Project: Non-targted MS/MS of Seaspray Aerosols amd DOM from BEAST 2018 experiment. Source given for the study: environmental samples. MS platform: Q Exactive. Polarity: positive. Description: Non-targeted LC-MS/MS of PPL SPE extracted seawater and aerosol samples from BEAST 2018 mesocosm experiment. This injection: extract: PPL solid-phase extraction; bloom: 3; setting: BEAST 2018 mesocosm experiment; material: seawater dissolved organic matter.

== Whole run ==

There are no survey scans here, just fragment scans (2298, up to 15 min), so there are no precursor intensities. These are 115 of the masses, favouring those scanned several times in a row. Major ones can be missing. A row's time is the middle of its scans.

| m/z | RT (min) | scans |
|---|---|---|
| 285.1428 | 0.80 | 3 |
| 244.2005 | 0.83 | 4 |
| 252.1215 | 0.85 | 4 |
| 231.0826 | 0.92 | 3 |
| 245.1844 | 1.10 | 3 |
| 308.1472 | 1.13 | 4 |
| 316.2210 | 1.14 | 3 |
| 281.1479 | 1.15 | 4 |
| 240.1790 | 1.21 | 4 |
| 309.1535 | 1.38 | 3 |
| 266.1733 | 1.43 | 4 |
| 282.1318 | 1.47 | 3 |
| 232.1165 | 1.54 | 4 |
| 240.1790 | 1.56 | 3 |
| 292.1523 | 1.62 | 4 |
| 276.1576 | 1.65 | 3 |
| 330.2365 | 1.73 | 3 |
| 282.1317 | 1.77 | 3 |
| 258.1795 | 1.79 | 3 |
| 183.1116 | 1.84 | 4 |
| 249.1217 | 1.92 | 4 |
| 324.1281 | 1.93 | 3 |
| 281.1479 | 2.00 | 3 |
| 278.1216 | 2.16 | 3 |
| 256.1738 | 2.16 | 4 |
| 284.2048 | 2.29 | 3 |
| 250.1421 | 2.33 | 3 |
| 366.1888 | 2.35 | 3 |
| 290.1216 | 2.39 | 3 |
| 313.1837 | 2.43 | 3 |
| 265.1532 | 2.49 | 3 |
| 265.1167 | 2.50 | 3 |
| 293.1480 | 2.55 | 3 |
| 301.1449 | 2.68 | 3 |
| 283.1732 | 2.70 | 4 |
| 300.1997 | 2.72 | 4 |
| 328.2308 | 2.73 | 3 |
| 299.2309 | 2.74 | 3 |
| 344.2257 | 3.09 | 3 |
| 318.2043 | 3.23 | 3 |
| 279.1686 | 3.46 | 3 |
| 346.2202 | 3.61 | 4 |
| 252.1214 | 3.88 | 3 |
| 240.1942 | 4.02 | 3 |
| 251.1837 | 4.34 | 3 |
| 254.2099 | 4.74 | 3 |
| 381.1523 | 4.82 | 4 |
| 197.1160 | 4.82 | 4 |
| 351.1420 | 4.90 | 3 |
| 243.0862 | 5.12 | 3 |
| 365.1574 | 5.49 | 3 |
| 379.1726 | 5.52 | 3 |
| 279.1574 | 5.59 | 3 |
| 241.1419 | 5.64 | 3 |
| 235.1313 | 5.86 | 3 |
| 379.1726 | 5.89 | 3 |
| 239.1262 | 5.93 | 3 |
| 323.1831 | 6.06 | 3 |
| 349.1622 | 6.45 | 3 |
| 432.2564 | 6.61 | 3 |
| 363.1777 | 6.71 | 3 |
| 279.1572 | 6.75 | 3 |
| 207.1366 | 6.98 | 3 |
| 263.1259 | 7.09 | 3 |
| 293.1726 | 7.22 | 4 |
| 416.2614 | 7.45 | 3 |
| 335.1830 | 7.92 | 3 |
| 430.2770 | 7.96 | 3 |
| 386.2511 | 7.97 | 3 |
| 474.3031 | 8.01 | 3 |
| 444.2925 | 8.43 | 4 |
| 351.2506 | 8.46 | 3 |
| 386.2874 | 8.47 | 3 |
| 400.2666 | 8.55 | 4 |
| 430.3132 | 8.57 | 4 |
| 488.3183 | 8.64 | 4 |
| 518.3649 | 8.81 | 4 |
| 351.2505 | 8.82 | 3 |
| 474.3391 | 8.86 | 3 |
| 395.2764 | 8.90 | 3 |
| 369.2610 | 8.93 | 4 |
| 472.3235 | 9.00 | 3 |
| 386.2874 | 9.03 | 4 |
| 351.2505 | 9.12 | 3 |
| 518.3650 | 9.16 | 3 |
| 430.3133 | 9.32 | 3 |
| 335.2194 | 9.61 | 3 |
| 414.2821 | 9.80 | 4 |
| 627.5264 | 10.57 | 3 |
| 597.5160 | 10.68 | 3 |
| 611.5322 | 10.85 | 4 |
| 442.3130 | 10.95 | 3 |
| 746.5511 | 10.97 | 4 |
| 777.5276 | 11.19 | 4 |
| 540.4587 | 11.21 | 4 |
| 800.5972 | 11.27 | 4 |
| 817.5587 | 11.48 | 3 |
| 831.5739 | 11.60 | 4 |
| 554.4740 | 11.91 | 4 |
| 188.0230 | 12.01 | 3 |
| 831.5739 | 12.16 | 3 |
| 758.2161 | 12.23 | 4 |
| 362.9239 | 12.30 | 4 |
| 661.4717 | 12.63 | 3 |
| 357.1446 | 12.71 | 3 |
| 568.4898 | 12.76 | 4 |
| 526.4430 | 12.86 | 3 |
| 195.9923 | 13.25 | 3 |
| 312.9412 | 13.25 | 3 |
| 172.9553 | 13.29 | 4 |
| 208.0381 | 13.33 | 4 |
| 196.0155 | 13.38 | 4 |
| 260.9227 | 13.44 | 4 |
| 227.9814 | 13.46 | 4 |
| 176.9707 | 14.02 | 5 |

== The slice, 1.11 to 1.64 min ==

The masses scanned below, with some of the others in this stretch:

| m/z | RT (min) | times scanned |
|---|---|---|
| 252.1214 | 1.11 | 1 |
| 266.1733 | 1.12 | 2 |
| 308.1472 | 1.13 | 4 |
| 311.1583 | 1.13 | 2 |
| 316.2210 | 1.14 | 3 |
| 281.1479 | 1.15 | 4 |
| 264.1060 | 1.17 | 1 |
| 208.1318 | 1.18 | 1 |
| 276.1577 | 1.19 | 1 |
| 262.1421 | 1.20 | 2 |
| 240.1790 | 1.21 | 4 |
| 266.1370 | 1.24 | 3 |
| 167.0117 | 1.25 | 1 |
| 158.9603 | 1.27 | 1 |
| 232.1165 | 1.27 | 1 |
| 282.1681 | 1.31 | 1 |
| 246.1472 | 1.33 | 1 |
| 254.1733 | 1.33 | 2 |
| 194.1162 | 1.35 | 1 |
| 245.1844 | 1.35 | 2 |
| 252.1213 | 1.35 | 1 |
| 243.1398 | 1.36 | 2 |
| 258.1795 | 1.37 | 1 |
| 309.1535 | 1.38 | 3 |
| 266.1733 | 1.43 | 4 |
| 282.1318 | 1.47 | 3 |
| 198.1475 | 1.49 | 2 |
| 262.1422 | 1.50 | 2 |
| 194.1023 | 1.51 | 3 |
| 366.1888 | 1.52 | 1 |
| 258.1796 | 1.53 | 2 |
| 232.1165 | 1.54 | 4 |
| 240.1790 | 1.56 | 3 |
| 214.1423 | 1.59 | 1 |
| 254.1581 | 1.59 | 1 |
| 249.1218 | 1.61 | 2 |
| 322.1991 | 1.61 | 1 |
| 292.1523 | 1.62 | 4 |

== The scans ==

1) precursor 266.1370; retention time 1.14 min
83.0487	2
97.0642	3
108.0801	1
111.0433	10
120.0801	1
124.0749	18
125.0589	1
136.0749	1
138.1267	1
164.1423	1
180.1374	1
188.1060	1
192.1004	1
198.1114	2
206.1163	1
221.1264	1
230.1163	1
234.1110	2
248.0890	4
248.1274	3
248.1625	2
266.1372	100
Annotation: The ion is C14H20NO4+. Confidence 0.99.
Assigned peaks: 83.0487: C5H7O+ | 97.0642: C6H9O+ | 108.0801: C7H10N+ | 111.0433: C6H7O2+ | 120.0801: C8H10N+ | 124.0749: C7H10NO+ | 125.0589: C7H9O2+ | 136.0749: C8H10NO+ | 138.1267: C9H16N+ | 164.1423: C11H18N+ | 180.1374: C11H18NO+ (loss of C3H2O3) | 188.1060: C12H14NO+ (loss of C2H6O3) | 192.1004: C11H14NO2+ (loss of C3H6O2) | 198.1114: C10H16NO3+ (loss of C4H4O) | 206.1163: C12H16NO2+ (loss of C2H4O2) | 230.1163: C14H16NO2+ (loss of 2 H2O) | 234.1110: C13H16NO3+ (loss of CH4O) | 248.1274: C14H18NO3+ (loss of H2O) | 266.1372: C14H20NO4+ (precursor)

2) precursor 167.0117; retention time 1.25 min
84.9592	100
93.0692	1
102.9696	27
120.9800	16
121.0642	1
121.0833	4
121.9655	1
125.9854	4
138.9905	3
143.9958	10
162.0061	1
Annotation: Likely inorganic or metal-containing ion. Confidence 0.80.

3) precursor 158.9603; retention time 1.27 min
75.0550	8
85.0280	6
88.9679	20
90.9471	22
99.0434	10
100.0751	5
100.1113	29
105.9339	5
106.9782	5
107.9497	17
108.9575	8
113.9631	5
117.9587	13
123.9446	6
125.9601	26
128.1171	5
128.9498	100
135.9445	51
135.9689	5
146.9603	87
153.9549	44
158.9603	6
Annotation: Likely inorganic or metal-containing ion. Confidence 0.80.

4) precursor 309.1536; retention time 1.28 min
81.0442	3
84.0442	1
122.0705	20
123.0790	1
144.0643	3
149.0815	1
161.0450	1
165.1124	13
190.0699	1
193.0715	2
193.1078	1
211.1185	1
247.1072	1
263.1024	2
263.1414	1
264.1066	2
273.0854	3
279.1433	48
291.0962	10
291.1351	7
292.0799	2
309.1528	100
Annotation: Best ion formula, uncertain: C14H21N4O4+. This scan alone may not settle the call. Confidence 0.83.
Assigned peaks: 81.0442: C4H5N2+ | 122.0705: C6H8N3+ | 144.0643: C6H10NO3+ | 165.1124: C8H13N4+ | 279.1433: C13H19N4O3+ (loss of CH2O) | 309.1528: C14H21N4O4+ (precursor)

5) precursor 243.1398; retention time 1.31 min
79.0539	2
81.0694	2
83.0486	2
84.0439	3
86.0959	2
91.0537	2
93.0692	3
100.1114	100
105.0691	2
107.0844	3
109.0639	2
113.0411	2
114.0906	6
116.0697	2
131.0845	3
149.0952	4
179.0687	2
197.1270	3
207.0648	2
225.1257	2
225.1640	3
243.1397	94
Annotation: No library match. Formula: undetermined.

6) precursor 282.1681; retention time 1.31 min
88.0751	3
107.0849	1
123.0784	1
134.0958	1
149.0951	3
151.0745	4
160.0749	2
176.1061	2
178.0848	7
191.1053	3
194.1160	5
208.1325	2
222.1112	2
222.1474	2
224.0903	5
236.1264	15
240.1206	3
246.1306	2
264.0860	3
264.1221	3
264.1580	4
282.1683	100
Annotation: The ion is C15H24NO4+. Confidence 1.00.
Assigned peaks: 88.0751: C4H10NO+ | 107.0849: C8H11+ | 134.0958: C9H12N+ | 149.0951: C10H13O+ | 151.0745: C9H11O2+ | 176.1061: C11H14NO+ | 178.0848: C10H12NO2+ | 191.1053: C12H15O2+ (loss of C3H9NO2) | 194.1160: C11H16NO2+ (loss of C4H8O2) | 208.1325: C12H18NO2+ (loss of C3H6O2) | 222.1112: C12H16NO3+ (loss of C3H8O) | 222.1474: C13H20NO2+ (loss of C2H4O2) | 224.0903: C11H14NO4+ (loss of C4H10) | 236.1264: C13H18NO3+ (loss of C2H6O) | 240.1206: C12H18NO4+ (loss of C3H6) | 264.1580: C15H22NO3+ (loss of H2O) | 282.1683: C15H24NO4+ (precursor)

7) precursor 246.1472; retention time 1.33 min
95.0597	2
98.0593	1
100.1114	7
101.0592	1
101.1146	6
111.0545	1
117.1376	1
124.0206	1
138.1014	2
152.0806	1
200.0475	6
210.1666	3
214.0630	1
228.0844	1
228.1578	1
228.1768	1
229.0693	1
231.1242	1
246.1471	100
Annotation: Best ion formula, uncertain: C15H20NO2+. This scan alone may not settle the call.

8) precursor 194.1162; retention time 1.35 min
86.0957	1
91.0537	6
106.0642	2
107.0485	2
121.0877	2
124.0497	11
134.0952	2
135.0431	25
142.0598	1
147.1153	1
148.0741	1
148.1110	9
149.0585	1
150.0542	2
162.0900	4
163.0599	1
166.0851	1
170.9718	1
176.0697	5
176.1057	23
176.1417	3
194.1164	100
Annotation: C11H16NO2+; most likely C11H15NO2 as [M+H]+. No structure assigned. Confidence 0.88.
Assigned peaks: 86.0957: C5H12N+ | 91.0537: C7H7+ | 106.0642: C7H8N+ (loss of C4H8O2) | 107.0485: C7H7O+ (loss of C4H9NO) | 134.0952: C9H12N+ (loss of C2H4O2) | 135.0431: C8H7O2+ (loss of C3H9N) | 148.0741: C9H10NO+ (loss of C2H6O) | 148.1110: C10H14N+ (loss of CH2O2) | 149.0585: C9H9O2+ (loss of C2H7N) | 150.0542: C8H8NO2+ (loss of C3H8) | 162.0900: C10H12NO+ (loss of CH4O) | 166.0851: C9H12NO2+ (loss of C2H4) | 176.1057: C11H14NO+ (loss of H2O) | 194.1164: C11H16NO2+ (precursor)

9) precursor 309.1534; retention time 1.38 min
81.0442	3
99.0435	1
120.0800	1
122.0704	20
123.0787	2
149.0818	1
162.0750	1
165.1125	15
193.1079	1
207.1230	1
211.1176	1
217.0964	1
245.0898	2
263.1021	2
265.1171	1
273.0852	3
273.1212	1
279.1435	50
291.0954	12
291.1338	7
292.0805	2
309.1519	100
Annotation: Best ion formula, uncertain: C14H21N4O4+. This scan alone may not settle the call. Confidence 0.83.
Assigned peaks: 81.0442: C4H5N2+ | 122.0704: C6H8N3+ | 165.1125: C8H13N4+ | 279.1435: C13H19N4O3+ (loss of CH2O) | 309.1519: C14H21N4O4+ (precursor)

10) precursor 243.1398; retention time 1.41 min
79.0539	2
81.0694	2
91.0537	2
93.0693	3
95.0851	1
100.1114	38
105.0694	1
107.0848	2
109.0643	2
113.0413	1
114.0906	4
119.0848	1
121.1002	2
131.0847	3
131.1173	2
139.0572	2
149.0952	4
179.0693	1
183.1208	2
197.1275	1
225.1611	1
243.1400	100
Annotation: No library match. Formula: undetermined. Fragments with one fitting formula: 121.1002 C9H13+, 109.0643 C7H9O+, 107.0848 C8H11+, 93.0693 C7H9+, 81.0694 C6H9+, 79.0539 C6H7+.

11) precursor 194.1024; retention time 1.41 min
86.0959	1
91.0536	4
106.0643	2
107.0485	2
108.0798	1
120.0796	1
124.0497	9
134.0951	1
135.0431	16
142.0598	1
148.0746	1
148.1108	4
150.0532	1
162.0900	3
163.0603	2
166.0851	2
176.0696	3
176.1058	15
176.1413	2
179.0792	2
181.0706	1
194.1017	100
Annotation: Best ion formula, uncertain: C8H12N5O+.

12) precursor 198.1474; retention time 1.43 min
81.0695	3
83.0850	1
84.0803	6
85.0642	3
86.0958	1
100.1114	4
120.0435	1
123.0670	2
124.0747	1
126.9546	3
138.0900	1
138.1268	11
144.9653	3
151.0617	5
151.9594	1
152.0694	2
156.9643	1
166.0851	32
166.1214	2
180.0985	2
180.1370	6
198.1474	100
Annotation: The ion is C11H20NO2+.

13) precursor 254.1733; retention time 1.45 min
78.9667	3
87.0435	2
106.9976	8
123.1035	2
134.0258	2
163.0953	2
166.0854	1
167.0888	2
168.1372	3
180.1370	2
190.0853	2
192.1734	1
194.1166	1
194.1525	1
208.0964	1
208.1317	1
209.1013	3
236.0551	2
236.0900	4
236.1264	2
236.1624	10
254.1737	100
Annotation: Best ion formula, uncertain: C14H24NO3+.

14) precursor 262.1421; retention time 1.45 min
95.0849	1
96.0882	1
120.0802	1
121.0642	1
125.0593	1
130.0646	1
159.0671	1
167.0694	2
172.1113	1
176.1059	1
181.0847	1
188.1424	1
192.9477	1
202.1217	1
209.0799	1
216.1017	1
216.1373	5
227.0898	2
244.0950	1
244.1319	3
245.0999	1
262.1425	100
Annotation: C15H20NO3+; most likely C15H19NO3 as [M+H]+. No structure assigned. Confidence 0.79.
Assigned peaks: 95.0849: C7H11+ | 120.0802: C8H10N+ | 121.0642: C8H9O+ | 125.0593: C7H9O2+ | 130.0646: C9H8N+ | 159.0671: C10H9NO+• | 167.0694: C9H11O3+ (loss of C6H9N) | 172.1113: C12H14N+ (loss of C3H6O3) | 176.1059: C11H14NO+ (loss of C4H6O2) | 181.0847: C10H13O3+ (loss of C5H7N) | 188.1424: C13H18N+ (loss of C2H2O3) | 202.1217: C13H16NO+ (loss of C2H4O2) | 216.1373: C14H18NO+ (loss of CH2O2) | 244.1319: C15H18NO2+ (loss of H2O) | 262.1425: C15H20NO3+ (precursor)

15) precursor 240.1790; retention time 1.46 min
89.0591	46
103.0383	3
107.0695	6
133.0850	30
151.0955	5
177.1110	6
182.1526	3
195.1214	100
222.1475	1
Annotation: Likely 3,6,9,12-Tetraoxatetradecan-1-ol, CCOCCOCCOCCOCCO (C10H22O5, [M+NH4]+). Confidence 0.73.
Assigned peaks: 89.0591: C4H9O2+ | 107.0695: C4H11O3+ from *OCCOCCO | 151.0955: C6H15O4+ from *OCCOCCOCCO | 177.1110: C8H17O4+ | 195.1214: C8H19O5+ (loss of C2H7N)
Structure candidates for C10H22O5 [M+NH4]+, most likely first: 3,6,9,12-Tetraoxatetradecan-1-ol, CCOCCOCCOCCOCCO (0.73) | none of these (0.27)

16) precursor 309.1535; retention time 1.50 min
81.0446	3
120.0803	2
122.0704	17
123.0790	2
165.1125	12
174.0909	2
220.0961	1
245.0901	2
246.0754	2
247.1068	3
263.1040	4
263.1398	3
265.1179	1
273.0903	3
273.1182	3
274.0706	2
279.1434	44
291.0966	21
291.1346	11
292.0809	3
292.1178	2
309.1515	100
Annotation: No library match. Formula: undetermined. Mass differences fit CH2O to 279.1434. Fragments with one fitting formula: 165.1125 C8H13N4+, 122.0704 C6H8N3+, 81.0446 C4H5N2+.

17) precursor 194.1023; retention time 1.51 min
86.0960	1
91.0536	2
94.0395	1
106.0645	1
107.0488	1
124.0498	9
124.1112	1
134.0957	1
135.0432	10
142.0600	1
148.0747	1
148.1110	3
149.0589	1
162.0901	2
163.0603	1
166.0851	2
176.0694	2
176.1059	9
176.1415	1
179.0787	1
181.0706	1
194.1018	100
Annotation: Best ion formula, uncertain: C8H12N5O+.

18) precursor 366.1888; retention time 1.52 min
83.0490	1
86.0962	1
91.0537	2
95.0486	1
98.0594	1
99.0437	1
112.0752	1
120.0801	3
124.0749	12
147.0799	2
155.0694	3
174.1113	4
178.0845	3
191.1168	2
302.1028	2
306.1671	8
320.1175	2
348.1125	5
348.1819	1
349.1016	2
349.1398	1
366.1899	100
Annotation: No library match. Formula: undetermined. Mass differences fit C2H4O2 to 306.1671. Fragments with one fitting formula: 174.1113 C8H16NO3+, 155.0694 C8H11O3+, 124.0749 C7H10NO+, 120.0801 C8H10N+, 112.0752 C6H10NO+, 99.0437 C5H7O2+, 98.0594 C5H8NO+, 95.0486 C6H7O+, 91.0537 C7H7+, 86.0962 C5H12N+, 83.0490 C5H7O+. Commonly read as 120.0801 (phenylalanine immonium), 91.0537 (benzyl or tropylium), though other structures fit.

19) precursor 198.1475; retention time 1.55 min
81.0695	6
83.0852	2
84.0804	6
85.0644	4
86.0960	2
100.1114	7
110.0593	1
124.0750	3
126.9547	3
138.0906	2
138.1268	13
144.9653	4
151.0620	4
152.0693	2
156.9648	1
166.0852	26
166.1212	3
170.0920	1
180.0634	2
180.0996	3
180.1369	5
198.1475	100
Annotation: The ion is C11H20NO2+. Confidence 0.97.
Assigned peaks: 81.0695: C6H9+ | 83.0852: C6H11+ | 84.0804: C5H10N+ | 85.0644: C5H9O+ | 86.0960: C5H12N+ | 100.1114: C6H14N+ (loss of C5H6O2) | 110.0593: C6H8NO+ (loss of C5H12O) | 124.0750: C7H10NO+ (loss of C4H10O) | 138.0906: C8H12NO+ (loss of C3H8O) | 138.1268: C9H16N+ (loss of C2H4O2) | 166.1212: C10H16NO+ (loss of CH4O) | 180.1369: C11H18NO+ (loss of H2O) | 198.1475: C11H20NO2+ (precursor)

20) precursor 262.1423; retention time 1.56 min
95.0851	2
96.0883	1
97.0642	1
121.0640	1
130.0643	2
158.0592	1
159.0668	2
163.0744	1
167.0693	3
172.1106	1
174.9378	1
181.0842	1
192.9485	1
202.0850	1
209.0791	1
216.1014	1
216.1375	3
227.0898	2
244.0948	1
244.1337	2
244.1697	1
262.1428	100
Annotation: C15H20NO3+; most likely C15H19NO3 as [M+H]+. No structure assigned. Confidence 0.75.
Assigned peaks: 95.0851: C7H11+ | 97.0642: C6H9O+ | 121.0640: C8H9O+ | 130.0643: C9H8N+ | 158.0592: C10H8NO+ | 159.0668: C10H9NO+• | 163.0744: C10H11O2+ (loss of C5H9NO) | 167.0693: C9H11O3+ (loss of C6H9N) | 172.1106: C12H14N+ (loss of C3H6O3) | 181.0842: C10H13O3+ (loss of C5H7N) | 202.0850: C12H12NO2+ (loss of C3H8O) | 216.1014: C13H14NO2+ (loss of C2H6O) | 216.1375: C14H18NO+ (loss of CH2O2) | 262.1428: C15H20NO3+ (precursor)

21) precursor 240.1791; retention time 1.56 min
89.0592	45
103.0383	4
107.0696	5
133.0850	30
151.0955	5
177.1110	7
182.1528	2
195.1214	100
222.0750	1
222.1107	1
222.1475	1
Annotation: Likely 3,6,9,12-Tetraoxatetradecan-1-ol, CCOCCOCCOCCOCCO (C10H22O5, [M+NH4]+). Confidence 0.73.
Assigned peaks: 89.0592: C4H9O2+ | 103.0383: C4H7O3+ | 107.0696: C4H11O3+ from *OCCOCCO | 151.0955: C6H15O4+ from *OCCOCCOCCO | 177.1110: C8H17O4+ | 195.1214: C8H19O5+ (loss of C2H7N)
Structure candidates for C10H22O5 [M+NH4]+, most likely first: 3,6,9,12-Tetraoxatetradecan-1-ol, CCOCCOCCOCCOCCO (0.73) | none of these (0.27)

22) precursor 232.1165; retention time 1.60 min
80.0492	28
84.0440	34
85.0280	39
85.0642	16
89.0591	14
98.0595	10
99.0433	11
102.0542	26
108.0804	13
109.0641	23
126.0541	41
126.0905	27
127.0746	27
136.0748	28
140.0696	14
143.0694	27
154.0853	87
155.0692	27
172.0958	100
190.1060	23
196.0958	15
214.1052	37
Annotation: C10H18NO5+; most likely C10H17NO5 as [M+H]+. No structure assigned. Confidence 0.87.
Assigned peaks: 80.0492: C5H6N+ | 84.0440: C4H6NO+ | 85.0280: C4H5O2+ | 85.0642: C5H9O+ | 89.0591: C4H9O2+ | 98.0595: C5H8NO+ | 99.0433: C5H7O2+ | 102.0542: C4H8NO2+ | 108.0804: C7H10N+ | 109.0641: C7H9O+ | 126.0541: C6H8NO2+ | 126.0905: C7H12NO+ | 127.0746: C7H11O2+ | 136.0748: C8H10NO+ | 140.0696: C7H10NO2+ (loss of C3H8O3) | 143.0694: C7H11O3+ (loss of C3H7NO2) | 154.0853: C8H12NO2+ (loss of C2H6O3) | 155.0692: C8H11O3+ (loss of C2H7NO2) | 172.0958: C8H14NO3+ (loss of C2H4O2) | 190.1060: C8H16NO4+ (loss of C2H2O) | 196.0958: C10H14NO3+ (loss of 2 H2O) | 214.1052: C10H16NO4+ (loss of H2O)

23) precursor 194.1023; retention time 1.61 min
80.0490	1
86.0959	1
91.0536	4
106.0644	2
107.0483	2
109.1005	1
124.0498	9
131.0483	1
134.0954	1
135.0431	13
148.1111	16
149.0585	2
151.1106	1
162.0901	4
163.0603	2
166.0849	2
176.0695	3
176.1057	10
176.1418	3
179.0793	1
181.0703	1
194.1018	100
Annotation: Best ion formula, uncertain: C8H12N5O+.

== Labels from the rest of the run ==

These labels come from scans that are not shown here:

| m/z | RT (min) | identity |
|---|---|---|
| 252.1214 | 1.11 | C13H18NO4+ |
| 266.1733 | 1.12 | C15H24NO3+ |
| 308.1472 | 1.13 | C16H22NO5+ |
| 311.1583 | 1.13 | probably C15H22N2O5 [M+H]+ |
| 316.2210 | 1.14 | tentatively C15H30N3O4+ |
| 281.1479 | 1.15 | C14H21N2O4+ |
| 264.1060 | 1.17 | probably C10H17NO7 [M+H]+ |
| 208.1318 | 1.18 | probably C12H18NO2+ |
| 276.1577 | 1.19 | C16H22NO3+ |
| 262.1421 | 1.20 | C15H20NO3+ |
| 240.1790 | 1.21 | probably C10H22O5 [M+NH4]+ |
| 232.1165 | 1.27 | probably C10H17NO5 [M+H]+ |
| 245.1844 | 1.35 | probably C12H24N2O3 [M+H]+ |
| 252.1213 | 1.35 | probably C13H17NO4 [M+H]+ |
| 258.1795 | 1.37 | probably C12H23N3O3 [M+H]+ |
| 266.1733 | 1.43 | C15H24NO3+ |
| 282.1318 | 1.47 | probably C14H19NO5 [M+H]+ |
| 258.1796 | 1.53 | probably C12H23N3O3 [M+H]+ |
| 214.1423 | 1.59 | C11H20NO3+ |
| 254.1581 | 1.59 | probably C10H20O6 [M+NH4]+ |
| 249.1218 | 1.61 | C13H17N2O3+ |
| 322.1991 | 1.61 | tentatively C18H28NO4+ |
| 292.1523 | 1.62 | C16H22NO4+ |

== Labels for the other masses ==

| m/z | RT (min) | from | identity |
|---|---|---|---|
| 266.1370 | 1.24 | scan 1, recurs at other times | C14H20NO4+ (perhaps background, or a peak's tail) |
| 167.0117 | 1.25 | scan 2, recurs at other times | probably an inorganic or metal-containing ion (perhaps background, or a peak's tail) |
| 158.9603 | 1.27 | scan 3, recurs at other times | probably an inorganic or metal-containing ion (perhaps background, or a peak's tail) |
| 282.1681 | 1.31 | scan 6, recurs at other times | C15H24NO4+ (perhaps background, or a peak's tail) |
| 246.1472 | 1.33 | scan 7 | tentatively C15H20NO2+ |
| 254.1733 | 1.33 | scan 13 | tentatively C14H24NO3+ |
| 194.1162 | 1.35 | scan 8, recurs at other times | probably C11H15NO2 [M+H]+ (perhaps background, or a peak's tail) |
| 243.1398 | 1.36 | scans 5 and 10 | unlabelled |
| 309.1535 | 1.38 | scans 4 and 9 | tentatively C14H21N4O4+ |
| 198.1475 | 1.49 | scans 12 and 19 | probably C11H20NO2+ |
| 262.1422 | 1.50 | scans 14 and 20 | probably C15H19NO3 [M+H]+ |
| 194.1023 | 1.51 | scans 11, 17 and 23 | tentatively C8H12N5O+ |
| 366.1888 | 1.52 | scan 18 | unlabelled |
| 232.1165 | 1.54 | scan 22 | probably C10H17NO5 [M+H]+ |
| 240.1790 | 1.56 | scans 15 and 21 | likely 3,6,9,12-Tetraoxatetradecan-1-ol, C10H22O5 [M+NH4]+, usually a lab contaminant |